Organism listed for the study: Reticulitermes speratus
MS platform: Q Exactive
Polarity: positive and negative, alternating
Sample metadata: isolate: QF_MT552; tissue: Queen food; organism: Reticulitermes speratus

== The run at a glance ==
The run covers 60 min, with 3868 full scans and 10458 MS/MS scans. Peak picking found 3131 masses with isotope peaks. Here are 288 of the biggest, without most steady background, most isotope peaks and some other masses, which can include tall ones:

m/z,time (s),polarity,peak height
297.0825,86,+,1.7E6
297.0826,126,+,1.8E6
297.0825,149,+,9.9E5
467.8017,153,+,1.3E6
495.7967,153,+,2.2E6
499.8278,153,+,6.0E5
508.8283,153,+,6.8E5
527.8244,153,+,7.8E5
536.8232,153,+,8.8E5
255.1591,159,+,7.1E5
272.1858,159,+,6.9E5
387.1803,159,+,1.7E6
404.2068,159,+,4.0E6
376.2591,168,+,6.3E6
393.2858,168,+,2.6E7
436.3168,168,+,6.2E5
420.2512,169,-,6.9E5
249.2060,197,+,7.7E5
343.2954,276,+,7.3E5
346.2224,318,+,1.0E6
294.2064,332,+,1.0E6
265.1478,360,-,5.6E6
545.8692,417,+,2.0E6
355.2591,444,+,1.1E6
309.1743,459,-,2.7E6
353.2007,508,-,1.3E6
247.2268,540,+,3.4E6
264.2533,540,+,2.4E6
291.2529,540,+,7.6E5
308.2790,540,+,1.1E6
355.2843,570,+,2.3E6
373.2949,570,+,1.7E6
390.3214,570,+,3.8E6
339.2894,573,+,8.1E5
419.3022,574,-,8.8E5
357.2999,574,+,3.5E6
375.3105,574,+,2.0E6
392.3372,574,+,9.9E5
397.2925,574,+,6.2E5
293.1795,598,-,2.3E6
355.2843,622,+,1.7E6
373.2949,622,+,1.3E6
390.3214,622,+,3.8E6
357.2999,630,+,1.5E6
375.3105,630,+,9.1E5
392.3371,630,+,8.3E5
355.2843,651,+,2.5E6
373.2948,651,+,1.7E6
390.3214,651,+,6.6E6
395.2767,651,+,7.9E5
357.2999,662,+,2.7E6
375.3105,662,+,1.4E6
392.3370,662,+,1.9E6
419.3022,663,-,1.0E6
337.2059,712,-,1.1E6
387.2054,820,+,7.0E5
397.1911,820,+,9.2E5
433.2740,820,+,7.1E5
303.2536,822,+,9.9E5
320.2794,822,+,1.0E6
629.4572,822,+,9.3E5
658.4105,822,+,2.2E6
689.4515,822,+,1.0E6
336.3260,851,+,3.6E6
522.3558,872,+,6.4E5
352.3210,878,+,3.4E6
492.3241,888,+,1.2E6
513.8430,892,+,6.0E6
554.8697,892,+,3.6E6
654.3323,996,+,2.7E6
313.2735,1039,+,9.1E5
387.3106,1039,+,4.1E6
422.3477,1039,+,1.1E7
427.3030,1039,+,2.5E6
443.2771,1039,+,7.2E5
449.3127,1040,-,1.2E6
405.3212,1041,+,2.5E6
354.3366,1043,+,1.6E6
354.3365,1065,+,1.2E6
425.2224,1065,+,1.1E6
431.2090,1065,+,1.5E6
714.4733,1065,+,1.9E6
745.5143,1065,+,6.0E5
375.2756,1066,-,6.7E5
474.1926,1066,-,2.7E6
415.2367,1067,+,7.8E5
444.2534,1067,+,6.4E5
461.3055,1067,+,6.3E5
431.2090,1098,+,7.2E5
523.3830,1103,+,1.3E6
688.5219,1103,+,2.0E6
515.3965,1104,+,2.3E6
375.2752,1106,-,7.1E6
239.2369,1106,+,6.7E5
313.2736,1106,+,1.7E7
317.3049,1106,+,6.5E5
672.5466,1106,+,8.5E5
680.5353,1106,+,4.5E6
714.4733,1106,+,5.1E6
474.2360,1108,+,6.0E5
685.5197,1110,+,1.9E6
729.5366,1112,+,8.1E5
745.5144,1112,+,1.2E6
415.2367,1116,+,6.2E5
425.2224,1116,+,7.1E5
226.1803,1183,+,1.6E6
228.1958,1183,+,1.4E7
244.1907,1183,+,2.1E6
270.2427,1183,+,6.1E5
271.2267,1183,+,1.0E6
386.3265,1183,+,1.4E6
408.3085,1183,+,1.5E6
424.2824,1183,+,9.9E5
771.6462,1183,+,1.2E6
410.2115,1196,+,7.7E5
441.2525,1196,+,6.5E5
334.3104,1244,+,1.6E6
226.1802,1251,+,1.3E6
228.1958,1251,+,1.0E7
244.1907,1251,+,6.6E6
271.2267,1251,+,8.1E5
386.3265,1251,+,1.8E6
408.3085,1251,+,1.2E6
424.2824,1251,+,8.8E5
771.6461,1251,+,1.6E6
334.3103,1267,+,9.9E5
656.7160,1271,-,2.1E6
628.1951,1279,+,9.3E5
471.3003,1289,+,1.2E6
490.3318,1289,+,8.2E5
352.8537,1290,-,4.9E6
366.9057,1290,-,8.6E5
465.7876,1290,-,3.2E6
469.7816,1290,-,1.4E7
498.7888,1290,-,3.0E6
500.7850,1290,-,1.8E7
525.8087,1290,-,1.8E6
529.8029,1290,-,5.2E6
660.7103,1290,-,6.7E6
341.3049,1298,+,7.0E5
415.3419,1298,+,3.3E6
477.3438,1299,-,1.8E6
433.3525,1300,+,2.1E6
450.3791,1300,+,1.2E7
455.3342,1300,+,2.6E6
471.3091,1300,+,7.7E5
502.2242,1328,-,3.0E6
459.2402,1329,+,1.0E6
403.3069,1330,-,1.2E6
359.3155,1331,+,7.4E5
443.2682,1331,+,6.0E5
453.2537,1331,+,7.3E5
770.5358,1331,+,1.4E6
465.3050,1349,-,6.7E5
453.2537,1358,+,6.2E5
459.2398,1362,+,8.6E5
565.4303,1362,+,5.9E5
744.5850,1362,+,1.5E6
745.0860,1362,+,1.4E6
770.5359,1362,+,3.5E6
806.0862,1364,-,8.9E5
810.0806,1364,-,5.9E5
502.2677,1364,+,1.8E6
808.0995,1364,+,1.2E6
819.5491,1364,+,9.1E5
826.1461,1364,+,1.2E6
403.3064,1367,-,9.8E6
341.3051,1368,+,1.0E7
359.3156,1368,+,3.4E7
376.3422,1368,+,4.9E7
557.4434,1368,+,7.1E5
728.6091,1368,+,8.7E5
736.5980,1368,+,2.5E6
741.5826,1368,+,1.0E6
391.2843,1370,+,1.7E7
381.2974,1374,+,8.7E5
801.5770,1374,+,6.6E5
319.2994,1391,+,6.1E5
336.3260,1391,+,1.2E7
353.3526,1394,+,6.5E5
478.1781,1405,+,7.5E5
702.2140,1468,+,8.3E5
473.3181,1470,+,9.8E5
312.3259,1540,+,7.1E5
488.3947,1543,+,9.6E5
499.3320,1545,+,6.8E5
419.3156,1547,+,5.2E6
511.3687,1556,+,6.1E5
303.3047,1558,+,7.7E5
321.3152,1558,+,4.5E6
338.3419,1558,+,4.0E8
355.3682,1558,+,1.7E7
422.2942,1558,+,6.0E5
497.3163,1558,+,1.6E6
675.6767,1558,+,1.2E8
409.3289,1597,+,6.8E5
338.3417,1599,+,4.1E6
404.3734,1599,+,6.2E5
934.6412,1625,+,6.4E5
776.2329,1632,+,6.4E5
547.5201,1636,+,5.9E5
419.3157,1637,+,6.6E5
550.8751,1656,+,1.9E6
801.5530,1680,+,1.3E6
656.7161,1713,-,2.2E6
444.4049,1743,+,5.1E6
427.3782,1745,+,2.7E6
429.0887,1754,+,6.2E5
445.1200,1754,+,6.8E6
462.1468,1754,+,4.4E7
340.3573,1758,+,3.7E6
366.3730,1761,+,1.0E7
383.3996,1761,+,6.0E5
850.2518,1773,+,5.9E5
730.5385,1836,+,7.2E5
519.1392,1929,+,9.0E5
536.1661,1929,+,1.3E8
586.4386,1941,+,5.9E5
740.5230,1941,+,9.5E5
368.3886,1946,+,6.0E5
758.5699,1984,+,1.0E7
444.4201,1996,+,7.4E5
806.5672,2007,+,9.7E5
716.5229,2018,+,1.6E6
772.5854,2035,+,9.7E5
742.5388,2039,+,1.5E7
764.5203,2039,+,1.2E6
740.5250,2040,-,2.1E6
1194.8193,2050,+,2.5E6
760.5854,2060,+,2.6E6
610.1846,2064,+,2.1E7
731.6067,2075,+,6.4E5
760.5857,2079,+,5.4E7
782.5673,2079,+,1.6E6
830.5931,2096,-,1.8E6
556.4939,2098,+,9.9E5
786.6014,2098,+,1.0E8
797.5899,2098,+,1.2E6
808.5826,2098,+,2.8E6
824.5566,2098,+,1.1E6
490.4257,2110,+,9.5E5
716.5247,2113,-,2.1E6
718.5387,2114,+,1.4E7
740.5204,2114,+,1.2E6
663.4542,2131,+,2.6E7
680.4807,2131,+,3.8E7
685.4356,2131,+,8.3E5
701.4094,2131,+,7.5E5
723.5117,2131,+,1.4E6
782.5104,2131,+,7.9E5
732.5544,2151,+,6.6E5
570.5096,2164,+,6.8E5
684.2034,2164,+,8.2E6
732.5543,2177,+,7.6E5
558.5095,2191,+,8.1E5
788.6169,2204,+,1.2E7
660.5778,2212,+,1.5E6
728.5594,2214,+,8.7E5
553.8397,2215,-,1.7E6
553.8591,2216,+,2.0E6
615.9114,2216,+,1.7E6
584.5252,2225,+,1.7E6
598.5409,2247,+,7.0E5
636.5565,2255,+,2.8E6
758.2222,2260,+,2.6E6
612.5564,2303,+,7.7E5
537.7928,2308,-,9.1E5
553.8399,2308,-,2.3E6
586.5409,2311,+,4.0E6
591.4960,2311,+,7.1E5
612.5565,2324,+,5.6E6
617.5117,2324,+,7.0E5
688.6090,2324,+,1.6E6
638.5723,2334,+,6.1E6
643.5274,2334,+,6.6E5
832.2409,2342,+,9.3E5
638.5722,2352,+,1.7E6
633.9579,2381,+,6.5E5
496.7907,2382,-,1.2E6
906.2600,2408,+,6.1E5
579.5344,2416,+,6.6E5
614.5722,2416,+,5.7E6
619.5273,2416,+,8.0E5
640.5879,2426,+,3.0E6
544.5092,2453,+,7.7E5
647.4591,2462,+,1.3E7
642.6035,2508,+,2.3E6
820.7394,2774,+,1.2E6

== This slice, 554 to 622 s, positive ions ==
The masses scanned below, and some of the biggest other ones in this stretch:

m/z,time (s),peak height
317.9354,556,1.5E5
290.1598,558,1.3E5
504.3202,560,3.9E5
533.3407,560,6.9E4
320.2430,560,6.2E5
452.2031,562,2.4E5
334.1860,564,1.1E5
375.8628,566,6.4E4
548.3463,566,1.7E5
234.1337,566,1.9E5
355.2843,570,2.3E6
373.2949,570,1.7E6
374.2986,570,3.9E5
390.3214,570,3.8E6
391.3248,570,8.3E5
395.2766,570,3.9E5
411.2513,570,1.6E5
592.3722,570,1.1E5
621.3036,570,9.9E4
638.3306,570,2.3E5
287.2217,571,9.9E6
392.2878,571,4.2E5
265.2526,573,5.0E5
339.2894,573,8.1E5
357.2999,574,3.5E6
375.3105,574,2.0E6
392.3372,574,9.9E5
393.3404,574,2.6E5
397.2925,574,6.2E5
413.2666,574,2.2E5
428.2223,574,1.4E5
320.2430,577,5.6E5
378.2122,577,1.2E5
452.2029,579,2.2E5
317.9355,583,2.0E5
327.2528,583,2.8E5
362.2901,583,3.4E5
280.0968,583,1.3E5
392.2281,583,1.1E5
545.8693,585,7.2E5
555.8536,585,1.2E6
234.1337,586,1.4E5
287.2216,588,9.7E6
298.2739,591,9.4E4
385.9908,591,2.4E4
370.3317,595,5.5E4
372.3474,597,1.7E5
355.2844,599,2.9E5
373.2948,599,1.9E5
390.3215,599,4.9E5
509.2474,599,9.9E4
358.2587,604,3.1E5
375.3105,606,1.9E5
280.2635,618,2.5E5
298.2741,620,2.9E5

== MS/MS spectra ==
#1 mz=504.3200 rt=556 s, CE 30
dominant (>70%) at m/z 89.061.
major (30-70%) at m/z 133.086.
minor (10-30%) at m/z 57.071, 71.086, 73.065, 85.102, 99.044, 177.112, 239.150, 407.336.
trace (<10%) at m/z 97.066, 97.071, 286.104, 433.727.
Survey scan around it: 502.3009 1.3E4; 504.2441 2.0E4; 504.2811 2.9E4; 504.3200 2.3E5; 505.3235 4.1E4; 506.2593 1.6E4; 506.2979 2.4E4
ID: [M+NH4]+ of C22H46O9S; a weak lead is C12-alkyl-5-ethoxy-sulfate, CCCCCCCCCCCCOCCOCCOCCOCCOCCOS(=O)(=O)O or something close to it. Estimated probability 0.69. Class: Organic sulfuric acids and derivatives.
Annotated peaks:
- 57.071: C4H9+
- 71.086: C5H11+
- 73.065: C4H9O+
- 85.102: C6H13+
- 89.061: C4H9O2+
- 97.066: C6H9O+
- 99.044: C5H7O2+
- 133.086: C6H13O3+
- 177.112: C8H17O4+
- 239.150: C10H23O6+

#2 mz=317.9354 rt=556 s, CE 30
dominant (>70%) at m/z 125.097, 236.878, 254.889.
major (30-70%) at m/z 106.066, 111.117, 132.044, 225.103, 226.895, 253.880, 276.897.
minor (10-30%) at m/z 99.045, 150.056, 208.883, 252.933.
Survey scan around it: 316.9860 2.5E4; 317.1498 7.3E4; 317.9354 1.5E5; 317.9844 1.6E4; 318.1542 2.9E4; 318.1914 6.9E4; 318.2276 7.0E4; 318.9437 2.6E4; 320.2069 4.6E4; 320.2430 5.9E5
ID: No annotation. The spectrum may be mixed.

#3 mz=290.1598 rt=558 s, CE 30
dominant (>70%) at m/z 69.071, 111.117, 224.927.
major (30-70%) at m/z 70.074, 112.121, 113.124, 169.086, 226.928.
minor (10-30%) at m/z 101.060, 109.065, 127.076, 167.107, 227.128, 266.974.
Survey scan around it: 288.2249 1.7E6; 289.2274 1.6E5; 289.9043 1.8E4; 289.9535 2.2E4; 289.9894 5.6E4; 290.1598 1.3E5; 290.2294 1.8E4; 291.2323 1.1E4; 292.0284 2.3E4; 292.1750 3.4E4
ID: Tentative composition C13H24NO6+. Estimated probability 0.64.
Annotated peaks:
- 69.071: C5H9+
- 101.060: C5H9O2+
- 109.065: C7H9O+
- 111.117: C8H15+
- 127.076: C7H11O2+
- 167.107: C10H15O2+
- 169.086: C9H13O3+
- 227.128: C12H19O4+ (CH5NO2 lost)

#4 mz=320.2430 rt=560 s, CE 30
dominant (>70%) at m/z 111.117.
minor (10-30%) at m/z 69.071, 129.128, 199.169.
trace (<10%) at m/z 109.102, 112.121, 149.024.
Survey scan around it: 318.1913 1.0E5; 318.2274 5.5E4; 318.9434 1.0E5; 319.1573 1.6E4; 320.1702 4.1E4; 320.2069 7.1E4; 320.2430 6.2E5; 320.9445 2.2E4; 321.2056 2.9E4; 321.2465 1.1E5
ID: Likely formula C16H30O5 ([M+NH4]+, ion C16H34NO5+). Estimated probability 0.95.
Annotated peaks:
- 69.071: C5H9+
- 111.117: C8H15+
- 129.128: C8H17O+
- 199.169: C12H23O2+

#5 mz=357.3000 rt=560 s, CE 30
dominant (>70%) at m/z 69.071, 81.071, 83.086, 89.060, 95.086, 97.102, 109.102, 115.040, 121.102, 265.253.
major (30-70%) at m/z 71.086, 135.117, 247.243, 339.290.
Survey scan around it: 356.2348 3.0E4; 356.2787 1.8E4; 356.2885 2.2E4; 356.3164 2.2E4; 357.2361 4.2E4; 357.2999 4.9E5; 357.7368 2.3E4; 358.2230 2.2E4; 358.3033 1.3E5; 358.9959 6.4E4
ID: Lipid MG 18:1 (C21H40O4, [M+H]+); chains and positions are not fixed. Estimated probability 0.92.
Annotated peaks:
- 69.071: C5H9+
- 71.086: C5H11+
- 81.071: C6H9+
- 83.086: C6H11+
- 95.086: C7H11+
- 97.102: C7H13+
- 109.102: C8H13+
- 115.040: C5H7O3+
- 121.102: C9H13+
- 135.117: C10H15+
- 247.243: C18H31+
- 265.253: C18H33O+ (C3H8O3 lost)
- 339.290: C21H39O3+ (H2O lost)

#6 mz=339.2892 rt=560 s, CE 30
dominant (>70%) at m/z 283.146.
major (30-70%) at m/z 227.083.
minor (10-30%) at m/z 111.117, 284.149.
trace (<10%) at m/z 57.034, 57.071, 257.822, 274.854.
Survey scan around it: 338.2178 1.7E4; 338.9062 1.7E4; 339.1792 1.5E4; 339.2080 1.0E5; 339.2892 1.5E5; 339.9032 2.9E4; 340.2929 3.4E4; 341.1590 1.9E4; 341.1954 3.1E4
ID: Elutes with scan 5, and the two masses fit one molecule, C21H40O4, as [M+H]+ there and [M+H-H2O]+ here. That would make the ion C21H39O3+.

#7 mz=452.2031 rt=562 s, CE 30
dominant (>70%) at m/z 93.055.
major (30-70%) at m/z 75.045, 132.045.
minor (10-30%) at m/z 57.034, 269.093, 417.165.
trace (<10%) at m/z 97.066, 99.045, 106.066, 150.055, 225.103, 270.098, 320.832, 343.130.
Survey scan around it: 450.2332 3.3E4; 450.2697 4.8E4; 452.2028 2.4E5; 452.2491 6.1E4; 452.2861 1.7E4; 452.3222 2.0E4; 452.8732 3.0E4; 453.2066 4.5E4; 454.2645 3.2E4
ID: Likely formula C21H26N2O8 ([M+NH4]+, ion C21H30N3O8+). Estimated probability 0.94. Class: Benzene and substituted derivatives.
Annotated peaks:
- 57.034: C3H5O+
- 75.045: C3H7O2+
- 93.055: C3H9O3+
- 97.066: C6H9O+
- 99.045: C5H7O2+
- 106.066: C7H8N+
- 132.045: C8H6NO+
- 150.055: C8H8NO2+
- 225.103: C14H13N2O+
- 343.130: C18H19N2O5+
Structure candidates for C21H26N2O8 [M+NH4]+, most likely first:
- O=C(Nc1ccc(Cc2ccc(NC(=O)OCC(O)CO)cc2)cc1)OCC(O)CO (in silico): 0.21
- O=C(Nc1ccc(Cc2ccc(NC(=O)OC(CO)CO)cc2)cc1)OC(CO)CO: 0.06
- other: 0.73

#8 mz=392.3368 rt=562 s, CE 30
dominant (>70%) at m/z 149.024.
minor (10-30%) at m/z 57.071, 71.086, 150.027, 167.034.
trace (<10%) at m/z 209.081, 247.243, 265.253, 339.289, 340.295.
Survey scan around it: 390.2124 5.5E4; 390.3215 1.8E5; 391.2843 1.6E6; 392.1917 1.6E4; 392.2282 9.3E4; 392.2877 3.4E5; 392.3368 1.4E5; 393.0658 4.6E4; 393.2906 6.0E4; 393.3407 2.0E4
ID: Composition C21H46NO5+; not identified further. Another ion of the same compound would help confirm this. The spectrum may be mixed.

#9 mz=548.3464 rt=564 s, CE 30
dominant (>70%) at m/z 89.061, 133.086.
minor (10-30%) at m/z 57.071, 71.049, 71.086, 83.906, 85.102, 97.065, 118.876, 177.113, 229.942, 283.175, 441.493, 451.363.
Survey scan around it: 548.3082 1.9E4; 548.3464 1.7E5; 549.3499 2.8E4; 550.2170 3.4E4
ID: [M+NH4]+ of C24H50O10S; a weak lead is CCCCCCCCCCCCOCCOCCOCCOCCOCCOCCOS(=O)(=O)O or something close to it. Estimated probability 0.61. Class: Organic sulfuric acids and derivatives.
Annotated peaks:
- 57.071: C4H9+
- 71.049: C4H7O+
- 71.086: C5H11+
- 85.102: C6H13+
- 89.061: C4H9O2+
- 97.065: C6H9O+
- 133.086: C6H13O3+
- 177.113: C8H17O4+
- 283.175: C12H27O7+

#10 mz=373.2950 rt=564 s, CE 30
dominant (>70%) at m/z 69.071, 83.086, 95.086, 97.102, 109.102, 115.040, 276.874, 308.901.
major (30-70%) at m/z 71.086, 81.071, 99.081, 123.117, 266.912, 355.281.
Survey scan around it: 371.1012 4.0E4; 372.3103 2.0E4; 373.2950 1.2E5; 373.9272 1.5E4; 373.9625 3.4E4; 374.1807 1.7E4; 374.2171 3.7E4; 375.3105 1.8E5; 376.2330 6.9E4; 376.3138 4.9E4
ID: Tentative composition C21H41O5+. Estimated probability 0.75.
Annotated peaks:
- 69.071: C5H9+
- 71.086: C5H11+
- 81.071: C6H9+
- 83.086: C6H11+
- 95.086: C7H11+
- 97.102: C7H13+
- 99.081: C6H11O+
- 109.102: C8H13+
- 115.040: C5H7O3+
- 123.117: C9H15+

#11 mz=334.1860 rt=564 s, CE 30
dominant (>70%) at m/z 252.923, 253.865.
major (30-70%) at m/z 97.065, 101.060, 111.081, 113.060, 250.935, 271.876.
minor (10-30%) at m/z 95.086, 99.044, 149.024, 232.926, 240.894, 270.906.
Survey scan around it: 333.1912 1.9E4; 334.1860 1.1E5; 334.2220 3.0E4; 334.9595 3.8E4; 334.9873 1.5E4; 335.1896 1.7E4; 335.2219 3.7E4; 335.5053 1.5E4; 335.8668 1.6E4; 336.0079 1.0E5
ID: No annotation.

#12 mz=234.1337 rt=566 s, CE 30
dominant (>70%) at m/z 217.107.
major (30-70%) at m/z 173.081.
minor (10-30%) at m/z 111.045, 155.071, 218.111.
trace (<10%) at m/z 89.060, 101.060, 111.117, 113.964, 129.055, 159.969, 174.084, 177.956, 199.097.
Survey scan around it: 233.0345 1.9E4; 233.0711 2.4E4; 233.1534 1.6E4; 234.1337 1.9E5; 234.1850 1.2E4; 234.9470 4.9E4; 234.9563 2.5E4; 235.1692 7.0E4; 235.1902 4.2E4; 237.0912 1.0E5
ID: Composition C10H20NO5+; not identified further. Estimated probability 1.00.
Annotated peaks:
- 89.060: C4H9O2+
- 101.060: C5H9O2+
- 111.045: C6H7O2+
- 111.117: C8H15+
- 129.055: C6H9O3+
- 155.071: C8H11O3+
- 173.081: C8H13O4+ (C2H7NO lost)
- 199.097: C10H15O4+ (H2O + NH3 lost)
- 217.107: C10H17O5+ (NH3 lost)

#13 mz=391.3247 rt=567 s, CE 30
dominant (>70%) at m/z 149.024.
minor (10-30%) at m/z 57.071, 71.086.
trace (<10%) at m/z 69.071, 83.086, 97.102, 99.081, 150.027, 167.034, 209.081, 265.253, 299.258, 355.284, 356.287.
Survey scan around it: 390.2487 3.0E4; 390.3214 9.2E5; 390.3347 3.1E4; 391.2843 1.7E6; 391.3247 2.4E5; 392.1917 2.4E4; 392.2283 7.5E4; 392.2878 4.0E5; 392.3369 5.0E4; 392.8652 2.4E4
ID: Composition C21H44NO5+; not identified further. What was isolated is the M+1 isotope of that ion. The spectrum may be mixed.

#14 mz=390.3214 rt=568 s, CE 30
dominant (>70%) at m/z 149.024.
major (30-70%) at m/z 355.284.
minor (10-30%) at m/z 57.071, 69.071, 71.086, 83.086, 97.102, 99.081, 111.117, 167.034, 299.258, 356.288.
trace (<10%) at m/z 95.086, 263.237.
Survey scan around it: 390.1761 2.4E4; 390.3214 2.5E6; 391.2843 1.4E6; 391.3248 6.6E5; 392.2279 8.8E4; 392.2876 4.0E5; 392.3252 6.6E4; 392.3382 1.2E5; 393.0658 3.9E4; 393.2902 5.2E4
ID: Comes out with scan 10, and together they fit one molecule, C21H40O5, as [M+H]+ there and [M+NH4]+ here. So this ion is probably C21H44NO5+.
Annotated peaks:
- 57.071: C4H9+
- 69.071: C5H9+
- 71.086: C5H11+
- 83.086: C6H11+
- 95.086: C7H11+
- 97.102: C7H13+
- 99.081: C6H11O+
- 111.117: C8H15+
- 263.237: C18H31O+
- 299.258: C18H35O3+ (C3H9NO2 lost)
- 355.284: C21H39O4+ (H2O + NH3 lost)

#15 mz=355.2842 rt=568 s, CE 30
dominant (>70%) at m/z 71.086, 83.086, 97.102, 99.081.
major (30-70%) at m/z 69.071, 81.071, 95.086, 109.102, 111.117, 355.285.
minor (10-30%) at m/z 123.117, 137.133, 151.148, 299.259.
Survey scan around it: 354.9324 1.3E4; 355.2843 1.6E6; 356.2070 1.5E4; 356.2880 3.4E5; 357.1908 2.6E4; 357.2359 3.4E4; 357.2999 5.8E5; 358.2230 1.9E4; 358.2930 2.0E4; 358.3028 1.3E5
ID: Elutes with scan 14, and the two masses fit one molecule, C21H40O5, as [M+NH4]+ there and [M+H-H2O]+ here. So this ion is probably C21H39O4+.
Annotated peaks:
- 69.071: C5H9+
- 71.086: C5H11+
- 81.071: C6H9+
- 83.086: C6H11+
- 95.086: C7H11+
- 97.102: C7H13+
- 99.081: C6H11O+
- 109.102: C8H13+
- 111.117: C8H15+
- 123.117: C9H15+
- 137.133: C10H17+
- 151.148: C11H19+
- 299.259: C18H35O3+ (C3H4O lost)
- 355.285: precursor

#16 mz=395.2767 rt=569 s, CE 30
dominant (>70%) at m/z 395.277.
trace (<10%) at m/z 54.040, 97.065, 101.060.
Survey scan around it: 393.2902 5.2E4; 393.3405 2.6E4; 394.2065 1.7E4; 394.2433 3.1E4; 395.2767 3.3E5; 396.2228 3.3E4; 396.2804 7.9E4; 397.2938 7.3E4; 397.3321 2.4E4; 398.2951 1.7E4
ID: Elutes with scan 14, and together they fit one molecule, C21H40O5, as [M+NH4]+ there and [M+Na]+ here. Probably MG 18:1;O, C21H40O5, as [M+Na]+. Another ion of the same compound would help confirm this. Estimated probability 0.85.
Annotated peaks:
- 97.065: C6H9O+
- 101.060: C5H9O2+
- 395.277: precursor

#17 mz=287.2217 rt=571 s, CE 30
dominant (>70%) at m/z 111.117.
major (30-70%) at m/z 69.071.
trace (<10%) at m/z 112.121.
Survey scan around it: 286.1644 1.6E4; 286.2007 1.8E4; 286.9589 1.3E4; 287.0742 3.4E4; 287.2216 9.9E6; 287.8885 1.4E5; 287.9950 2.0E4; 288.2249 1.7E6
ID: Best structure, with high confidence: 2,2,4-Trimethyl-1,3-pentadienol diisobutyrate, CC(C)C(=O)OCC(C)(C)C(OC(=O)C(C)C)C(C)C (C16H30O4, [M+H]+). Estimated probability 0.93. Class: Carboxylic acids and derivatives.
Annotated peaks:
- 69.071: C5H9+
- 111.117: C8H15+
Structure candidates for C16H30O4 [M+H]+, most likely first:
- 2,2,4-Trimethyl-1,3-pentadienol diisobutyrate, CC(C)C(=O)OCC(C)(C)C(OC(=O)C(C)C)C(C)C: 0.93
- other: 0.07

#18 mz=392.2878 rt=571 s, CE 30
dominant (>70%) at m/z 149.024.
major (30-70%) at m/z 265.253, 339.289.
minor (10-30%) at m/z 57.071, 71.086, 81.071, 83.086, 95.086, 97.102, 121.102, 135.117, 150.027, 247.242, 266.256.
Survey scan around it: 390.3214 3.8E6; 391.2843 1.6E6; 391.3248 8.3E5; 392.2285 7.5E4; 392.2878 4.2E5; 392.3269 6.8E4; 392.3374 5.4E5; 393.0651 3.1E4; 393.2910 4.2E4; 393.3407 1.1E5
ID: No annotation. The spectrum may be mixed.

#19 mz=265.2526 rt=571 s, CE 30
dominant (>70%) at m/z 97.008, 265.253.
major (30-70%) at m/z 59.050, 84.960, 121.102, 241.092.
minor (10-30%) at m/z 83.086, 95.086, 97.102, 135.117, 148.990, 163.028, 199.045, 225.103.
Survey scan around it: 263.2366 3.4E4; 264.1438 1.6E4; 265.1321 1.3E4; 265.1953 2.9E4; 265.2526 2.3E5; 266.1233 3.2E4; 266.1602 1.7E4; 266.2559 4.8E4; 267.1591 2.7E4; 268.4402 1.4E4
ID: Elutes with scan 5, whose fragments include this mass, so it may be a piece broken off in the ion source. Without that clue: Tentative composition C18H33O+. This spectrum alone may not be enough to confirm it. Some main peaks are unassigned, so the spectrum may be mixed.

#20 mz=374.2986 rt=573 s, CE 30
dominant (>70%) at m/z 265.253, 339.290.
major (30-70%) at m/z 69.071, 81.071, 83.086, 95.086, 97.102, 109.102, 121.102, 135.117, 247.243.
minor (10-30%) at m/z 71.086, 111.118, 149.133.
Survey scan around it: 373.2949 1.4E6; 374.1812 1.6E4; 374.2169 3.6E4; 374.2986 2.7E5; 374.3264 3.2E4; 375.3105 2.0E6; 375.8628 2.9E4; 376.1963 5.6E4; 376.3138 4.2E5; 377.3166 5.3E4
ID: Tentative composition C21H41O5+. What was isolated is the M+1 isotope of that ion. Estimated probability 0.78.

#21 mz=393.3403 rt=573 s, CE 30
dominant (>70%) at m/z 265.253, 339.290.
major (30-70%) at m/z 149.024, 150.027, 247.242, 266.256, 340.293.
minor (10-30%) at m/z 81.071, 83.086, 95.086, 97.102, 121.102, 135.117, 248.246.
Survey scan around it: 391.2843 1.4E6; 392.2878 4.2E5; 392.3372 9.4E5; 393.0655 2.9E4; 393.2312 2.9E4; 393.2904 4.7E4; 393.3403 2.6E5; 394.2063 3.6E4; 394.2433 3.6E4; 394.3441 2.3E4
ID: Probably MG 18:0;O, C21H42O5, as [M+NH4]+. What was isolated is the M+1 isotope of that ion. Estimated probability 0.84.

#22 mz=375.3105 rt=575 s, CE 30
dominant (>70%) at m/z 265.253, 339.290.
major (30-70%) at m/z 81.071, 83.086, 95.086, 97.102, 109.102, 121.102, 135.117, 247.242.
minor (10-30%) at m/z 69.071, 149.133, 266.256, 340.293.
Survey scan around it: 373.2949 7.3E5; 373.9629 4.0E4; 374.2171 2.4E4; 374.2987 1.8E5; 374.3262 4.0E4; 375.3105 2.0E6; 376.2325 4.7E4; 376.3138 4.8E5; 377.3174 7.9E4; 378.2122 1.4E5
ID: This mass peaks at the same time as that of scan 8, and the two masses fit one molecule, C21H42O5, as [M+NH4]+ there and [M+H]+ here. Probably MG 18:0;O, C21H42O5, as [M+H]+. Estimated probability 0.87.
Annotated peaks:
- 69.071: C5H9+
- 81.071: C6H9+
- 83.086: C6H11+
- 95.086: C7H11+
- 97.102: C7H13+
- 109.102: C8H13+
- 121.102: C9H13+
- 135.117: C10H15+
- 149.133: C11H17+
- 247.242: C18H31+
- 265.253: C18H33O+
- 339.290: C21H39O3+ (2 H2O lost)

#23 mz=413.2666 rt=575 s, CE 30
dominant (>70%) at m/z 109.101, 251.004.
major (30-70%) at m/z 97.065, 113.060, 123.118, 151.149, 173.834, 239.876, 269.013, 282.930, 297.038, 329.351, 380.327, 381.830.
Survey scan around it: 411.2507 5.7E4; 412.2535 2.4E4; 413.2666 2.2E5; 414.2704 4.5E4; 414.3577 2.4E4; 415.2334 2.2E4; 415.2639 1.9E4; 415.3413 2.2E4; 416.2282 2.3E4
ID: Elutes with scan 22, and the two masses fit one molecule, C21H42O5, as [M+H]+ there and [M+K]+ here. That would make the ion C21H42KO5+.

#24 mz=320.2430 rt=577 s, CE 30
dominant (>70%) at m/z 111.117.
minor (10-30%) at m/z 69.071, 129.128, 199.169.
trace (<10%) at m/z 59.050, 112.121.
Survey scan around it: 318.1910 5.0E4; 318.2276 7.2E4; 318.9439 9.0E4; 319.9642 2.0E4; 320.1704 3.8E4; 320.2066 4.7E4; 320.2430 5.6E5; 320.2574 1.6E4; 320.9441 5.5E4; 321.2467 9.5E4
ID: Likely formula C16H30O5 ([M+NH4]+, ion C16H34NO5+). Estimated probability 0.96.
Annotated peaks:
- 69.071: C5H9+
- 111.117: C8H15+
- 129.128: C8H17O+
- 199.169: C12H23O2+

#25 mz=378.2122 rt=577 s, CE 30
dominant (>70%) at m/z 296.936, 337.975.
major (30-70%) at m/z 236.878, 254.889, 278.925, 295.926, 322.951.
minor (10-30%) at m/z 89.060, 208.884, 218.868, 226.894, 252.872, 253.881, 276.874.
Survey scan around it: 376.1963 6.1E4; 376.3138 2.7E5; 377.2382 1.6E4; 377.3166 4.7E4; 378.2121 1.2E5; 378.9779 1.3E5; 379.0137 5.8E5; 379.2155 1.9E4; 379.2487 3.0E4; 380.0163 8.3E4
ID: Unknown. The spectrum may be mixed.

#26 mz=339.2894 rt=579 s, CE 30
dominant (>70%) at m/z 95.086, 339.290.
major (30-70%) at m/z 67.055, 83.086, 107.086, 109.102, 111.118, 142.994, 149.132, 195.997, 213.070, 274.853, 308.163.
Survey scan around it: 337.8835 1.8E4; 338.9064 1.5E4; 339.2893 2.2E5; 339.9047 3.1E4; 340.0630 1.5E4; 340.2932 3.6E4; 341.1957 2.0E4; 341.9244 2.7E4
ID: This mass peaks at the same time as that of scan 5, and together they fit one molecule, C21H40O4, as [M+H]+ there and [M+H-H2O]+ here. That would make the ion C21H39O3+.
Annotated peaks:
- 67.055: C5H7+
- 83.086: C6H11+
- 95.086: C7H11+
- 107.086: C8H11+
- 109.102: C8H13+
- 111.118: C8H15+
- 149.132: C11H17+
- 339.290: precursor
Structure candidates for C21H38O3 [M+H]+, most likely first:
- Glycidyl oleate, CCCCCCCCC=CCCCCCCCC(=O)OCC1CO1: 0.11
- other: 0.89

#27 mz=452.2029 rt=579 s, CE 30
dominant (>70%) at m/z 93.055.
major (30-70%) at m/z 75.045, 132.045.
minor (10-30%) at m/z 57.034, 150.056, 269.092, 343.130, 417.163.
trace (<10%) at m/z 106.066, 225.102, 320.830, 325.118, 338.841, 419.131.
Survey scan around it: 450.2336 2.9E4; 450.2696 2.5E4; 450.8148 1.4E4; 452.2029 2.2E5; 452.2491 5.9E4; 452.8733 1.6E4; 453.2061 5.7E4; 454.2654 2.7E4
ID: Likely formula C21H26N2O8 ([M+NH4]+, ion C21H30N3O8+). Estimated probability 0.94. Class: Benzene and substituted derivatives.
Annotated peaks:
- 57.034: C3H5O+
- 75.045: C3H7O2+
- 93.055: C3H9O3+
- 106.066: C7H8N+
- 132.045: C8H6NO+
- 150.056: C8H8NO2+
- 225.102: C14H13N2O+
- 343.130: C18H19N2O5+
Structure candidates for C21H26N2O8 [M+NH4]+, most likely first:
- O=C(Nc1ccc(Cc2ccc(NC(=O)OCC(O)CO)cc2)cc1)OCC(O)CO (in silico): 0.21
- O=C(Nc1ccc(Cc2ccc(NC(=O)OC(CO)CO)cc2)cc1)OC(CO)CO: 0.06
- other: 0.73

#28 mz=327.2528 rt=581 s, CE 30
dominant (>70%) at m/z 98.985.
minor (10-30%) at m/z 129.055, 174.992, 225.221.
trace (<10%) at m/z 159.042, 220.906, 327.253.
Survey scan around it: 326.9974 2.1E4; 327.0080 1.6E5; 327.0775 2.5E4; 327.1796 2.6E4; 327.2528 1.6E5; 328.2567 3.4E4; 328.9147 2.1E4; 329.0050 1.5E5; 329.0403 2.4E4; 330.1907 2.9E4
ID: Tentative composition C19H35O4+. This spectrum alone may not be enough to confirm it. Some main peaks are unassigned, so the spectrum may be mixed. The spectrum may be mixed.

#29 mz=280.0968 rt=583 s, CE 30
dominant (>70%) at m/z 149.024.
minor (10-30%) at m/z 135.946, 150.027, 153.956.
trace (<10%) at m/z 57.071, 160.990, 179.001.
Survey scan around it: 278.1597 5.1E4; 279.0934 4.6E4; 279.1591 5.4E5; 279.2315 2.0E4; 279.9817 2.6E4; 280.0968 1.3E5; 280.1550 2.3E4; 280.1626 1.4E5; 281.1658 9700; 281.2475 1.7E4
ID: Candidate ion formulas, none certain: C17H14NO3+ 0.47. The spectrum may be mixed.

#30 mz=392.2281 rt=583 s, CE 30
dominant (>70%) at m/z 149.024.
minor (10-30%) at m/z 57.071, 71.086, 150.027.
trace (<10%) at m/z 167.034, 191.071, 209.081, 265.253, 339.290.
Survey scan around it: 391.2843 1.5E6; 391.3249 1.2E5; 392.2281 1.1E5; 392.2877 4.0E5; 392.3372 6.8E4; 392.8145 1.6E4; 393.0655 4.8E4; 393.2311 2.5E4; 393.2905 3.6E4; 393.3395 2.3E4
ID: Tentative composition C18H34NO8+. This spectrum alone may not be enough to confirm it. Estimated probability 0.70. The spectrum may be mixed.
Annotated peaks:
- 57.071: C4H9+
- 71.086: C5H11+
- 149.024: C8H5O3+
- 167.034: C8H7O4+

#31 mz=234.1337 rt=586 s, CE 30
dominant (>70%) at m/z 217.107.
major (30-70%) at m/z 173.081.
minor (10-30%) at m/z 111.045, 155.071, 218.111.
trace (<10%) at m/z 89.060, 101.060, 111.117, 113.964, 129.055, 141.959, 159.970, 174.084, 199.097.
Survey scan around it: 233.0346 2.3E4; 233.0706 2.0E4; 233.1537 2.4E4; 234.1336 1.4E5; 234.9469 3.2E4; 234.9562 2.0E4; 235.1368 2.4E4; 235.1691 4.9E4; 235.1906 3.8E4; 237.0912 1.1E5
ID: Composition C10H20NO5+; not identified further. Estimated probability 1.00.
Annotated peaks:
- 89.060: C4H9O2+
- 101.060: C5H9O2+
- 111.045: C6H7O2+
- 111.117: C8H15+
- 129.055: C6H9O3+
- 155.071: C8H11O3+
- 173.081: C8H13O4+ (C2H7NO lost)
- 199.097: C10H15O4+ (H2O + NH3 lost)
- 217.107: C10H17O5+ (NH3 lost)

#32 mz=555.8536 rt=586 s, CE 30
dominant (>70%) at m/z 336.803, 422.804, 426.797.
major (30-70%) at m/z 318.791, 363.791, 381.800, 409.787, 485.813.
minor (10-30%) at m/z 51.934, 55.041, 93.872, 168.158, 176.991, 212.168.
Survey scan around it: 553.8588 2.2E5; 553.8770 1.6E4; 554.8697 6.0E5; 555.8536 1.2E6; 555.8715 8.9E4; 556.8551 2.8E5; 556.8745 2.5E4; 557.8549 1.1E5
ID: Likely inorganic or metal-containing ion. Estimated probability 0.65.

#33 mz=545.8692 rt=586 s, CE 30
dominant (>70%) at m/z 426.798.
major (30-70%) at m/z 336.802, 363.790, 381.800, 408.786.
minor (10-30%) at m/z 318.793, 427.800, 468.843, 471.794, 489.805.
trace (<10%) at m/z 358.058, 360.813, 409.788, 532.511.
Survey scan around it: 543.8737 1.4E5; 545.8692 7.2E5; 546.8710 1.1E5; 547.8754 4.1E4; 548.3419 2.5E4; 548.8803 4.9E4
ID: Likely inorganic or metal-containing ion. Estimated probability 0.65.

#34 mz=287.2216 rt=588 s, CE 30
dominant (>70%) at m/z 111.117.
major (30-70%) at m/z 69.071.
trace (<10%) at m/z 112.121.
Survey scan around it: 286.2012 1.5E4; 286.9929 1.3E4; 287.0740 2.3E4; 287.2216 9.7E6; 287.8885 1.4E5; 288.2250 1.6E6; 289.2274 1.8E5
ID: Best structure, with high confidence: 2,2,4-Trimethyl-1,3-pentadienol diisobutyrate, CC(C)C(=O)OCC(C)(C)C(OC(=O)C(C)C)C(C)C (C16H30O4, [M+H]+). Estimated probability 0.93. Class: Carboxylic acids and derivatives.
Annotated peaks:
- 69.071: C5H9+
- 111.117: C8H15+
Structure candidates for C16H30O4 [M+H]+, most likely first:
- 2,2,4-Trimethyl-1,3-pentadienol diisobutyrate, CC(C)C(=O)OCC(C)(C)C(OC(=O)C(C)C)C(C)C: 0.93
- other: 0.07

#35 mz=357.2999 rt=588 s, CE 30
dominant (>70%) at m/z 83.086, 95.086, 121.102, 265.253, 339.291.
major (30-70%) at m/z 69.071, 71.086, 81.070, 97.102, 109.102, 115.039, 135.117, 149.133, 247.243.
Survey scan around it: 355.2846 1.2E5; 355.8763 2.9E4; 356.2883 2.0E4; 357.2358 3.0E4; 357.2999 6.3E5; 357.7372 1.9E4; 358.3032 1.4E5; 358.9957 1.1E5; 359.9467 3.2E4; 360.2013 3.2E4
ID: This mass peaks at the same time as that of scan 22, and together they fit one molecule, C21H42O5, as [M+H]+ there and [M+H-H2O]+ here. From this scan alone: C21H40O4, seen as [M+H]+: MG 18:1. Compound class: monoacylglycerol.
Annotated peaks:
- 69.071: C5H9+
- 71.086: C5H11+
- 81.070: C6H9+
- 83.086: C6H11+
- 95.086: C7H11+
- 97.102: C7H13+
- 109.102: C8H13+
- 121.102: C9H13+
- 135.117: C10H15+
- 149.133: C11H17+
- 247.243: C18H31+
- 265.253: C18H33O+ (C3H8O3 lost)
- 339.291: C21H39O3+ (H2O lost)

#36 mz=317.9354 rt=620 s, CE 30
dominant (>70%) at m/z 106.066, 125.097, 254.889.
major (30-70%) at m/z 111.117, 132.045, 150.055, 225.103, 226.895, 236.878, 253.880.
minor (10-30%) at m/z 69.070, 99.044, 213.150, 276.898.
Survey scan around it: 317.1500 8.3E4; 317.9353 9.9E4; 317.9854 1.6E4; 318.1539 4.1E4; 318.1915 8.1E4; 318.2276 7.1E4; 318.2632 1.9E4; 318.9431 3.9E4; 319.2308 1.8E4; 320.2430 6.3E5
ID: No annotation. The spectrum may be mixed.

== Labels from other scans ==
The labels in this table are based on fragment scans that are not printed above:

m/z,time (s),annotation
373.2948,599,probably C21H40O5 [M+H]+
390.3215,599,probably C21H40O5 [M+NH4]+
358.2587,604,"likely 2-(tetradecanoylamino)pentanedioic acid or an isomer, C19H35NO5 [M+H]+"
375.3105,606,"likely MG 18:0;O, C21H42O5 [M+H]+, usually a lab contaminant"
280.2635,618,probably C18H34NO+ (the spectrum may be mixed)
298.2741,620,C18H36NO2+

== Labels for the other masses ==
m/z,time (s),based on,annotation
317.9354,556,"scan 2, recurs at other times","unlabelled (perhaps background, or a peak's tail)"
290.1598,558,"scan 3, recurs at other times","tentatively C13H24NO6+ (perhaps background, or a peak's tail)"
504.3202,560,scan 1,"tentatively C12-alkyl-5-ethoxy-sulfate or an isomer, C22H46O9S [M+NH4]+, usually a lab contaminant"
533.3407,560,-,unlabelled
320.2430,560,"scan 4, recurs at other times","probably C16H30O5 [M+NH4]+ (perhaps background, or a peak's tail)"
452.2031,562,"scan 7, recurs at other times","probably C21H26N2O8 [M+NH4]+ (perhaps background, or a peak's tail)"
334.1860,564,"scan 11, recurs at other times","unlabelled (perhaps background, or a peak's tail)"
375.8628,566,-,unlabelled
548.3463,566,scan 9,"tentatively CCCCCCCCCCCCOCCOCCOCCOCCOCCOCCOS(=O)(=O)O or an isomer, C24H50O10S [M+NH4]+, usually a lab contaminant"
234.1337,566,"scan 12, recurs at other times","C10H20NO5+ (perhaps background, or a peak's tail)"
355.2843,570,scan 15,C21H39O4+
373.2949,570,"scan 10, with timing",probably [M+H]+ of the molecule that gives 395.2766 (likely MG 18:1;O)
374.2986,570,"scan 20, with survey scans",probably an isotope peak of 373.2949
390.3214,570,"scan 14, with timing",probably [M+NH4]+ of the molecule that gives 395.2766 (likely MG 18:1;O)
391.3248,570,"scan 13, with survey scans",probably an isotope peak of 390.3214
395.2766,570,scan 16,"likely MG 18:1;O, C21H40O5 [M+Na]+"
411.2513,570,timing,probably [M+K]+ of the molecule that gives 395.2766 (likely MG 18:1;O)
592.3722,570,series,"probably a PEG-type polymer or detergent, one of a series with steps of C2H4O"
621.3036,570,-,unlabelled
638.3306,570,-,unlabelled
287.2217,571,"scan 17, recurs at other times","2,2,4-Trimethyl-1,3-pentadienol diisobutyrate, C16H30O4 [M+H]+, usually a lab contaminant (perhaps background, or a peak's tail)"
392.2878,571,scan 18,unlabelled
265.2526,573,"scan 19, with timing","C18H33O+, probably an in-source fragment of the molecule that gives 357.2999 (MG 18:1)"
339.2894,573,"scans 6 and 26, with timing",probably [M+H-H2O]+ of the molecule that gives 357.2999 (MG 18:1)
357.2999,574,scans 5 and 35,"MG 18:1, C21H40O4 [M+H]+"
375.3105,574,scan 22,"likely MG 18:0;O, C21H42O5 [M+H]+"
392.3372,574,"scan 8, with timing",probably [M+NH4]+ of the molecule that gives 375.3105 (likely MG 18:0;O)
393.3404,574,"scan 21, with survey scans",probably an isotope peak of 392.3372
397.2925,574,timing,probably [M+Na]+ of the molecule that gives 375.3105 (likely MG 18:0;O)
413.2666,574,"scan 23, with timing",probably [M+K]+ of the molecule that gives 375.3105 (likely MG 18:0;O)
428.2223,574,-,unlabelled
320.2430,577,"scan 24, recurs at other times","probably C16H30O5 [M+NH4]+ (perhaps background, or a peak's tail)"
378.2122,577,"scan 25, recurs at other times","unlabelled (perhaps background, or a peak's tail)"
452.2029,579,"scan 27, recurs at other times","probably C21H26N2O8 [M+NH4]+ (perhaps background, or a peak's tail)"
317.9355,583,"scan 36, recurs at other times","unlabelled (perhaps background, or a peak's tail)"
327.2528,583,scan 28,tentatively C19H35O4+ (the spectrum may be mixed)
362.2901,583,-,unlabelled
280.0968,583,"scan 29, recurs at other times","unlabelled (perhaps background, or a peak's tail)"
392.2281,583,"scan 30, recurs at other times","tentatively C18H34NO8+ (the spectrum may be mixed) (perhaps background, or a peak's tail)"
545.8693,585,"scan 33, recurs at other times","probably an inorganic or metal-containing ion (perhaps background, or a peak's tail)"
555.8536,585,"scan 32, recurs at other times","probably an inorganic or metal-containing ion (perhaps background, or a peak's tail)"
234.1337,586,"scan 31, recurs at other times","C10H20NO5+ (perhaps background, or a peak's tail)"
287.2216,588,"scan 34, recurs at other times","2,2,4-Trimethyl-1,3-pentadienol diisobutyrate, C16H30O4 [M+H]+, usually a lab contaminant (perhaps background, or a peak's tail)"
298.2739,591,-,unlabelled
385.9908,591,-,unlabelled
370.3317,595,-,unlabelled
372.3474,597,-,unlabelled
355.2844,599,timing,probably [M+H-H2O]+ of the molecule that gives 373.2948 (C21H40O5)
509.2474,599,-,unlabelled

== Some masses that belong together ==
- At 570 s, 4 masses probably come from one molecule, likely MG 18:1;O (C21H40O5): 395.2766 [M+Na]+, 373.2949 [M+H]+, 390.3214 [M+NH4]+ and 411.2513 [M+K]+.
- At 574 s, 3 masses probably come from one molecule, MG 18:1 (C21H40O4): 357.2999 [M+H]+, 339.2894 [M+H-H2O]+ and 265.2526 fragment.
- At 574 s, 4 masses probably come from one molecule, likely MG 18:0;O (C21H42O5): 375.3105 [M+H]+, 397.2925 [M+Na]+, 392.3372 [M+NH4]+ and 413.2666 [M+K]+.
- At 599 s, 2 masses probably come from one molecule, C21H40O5: 373.2948 [M+H]+ and 355.2844 [M+H-H2O]+.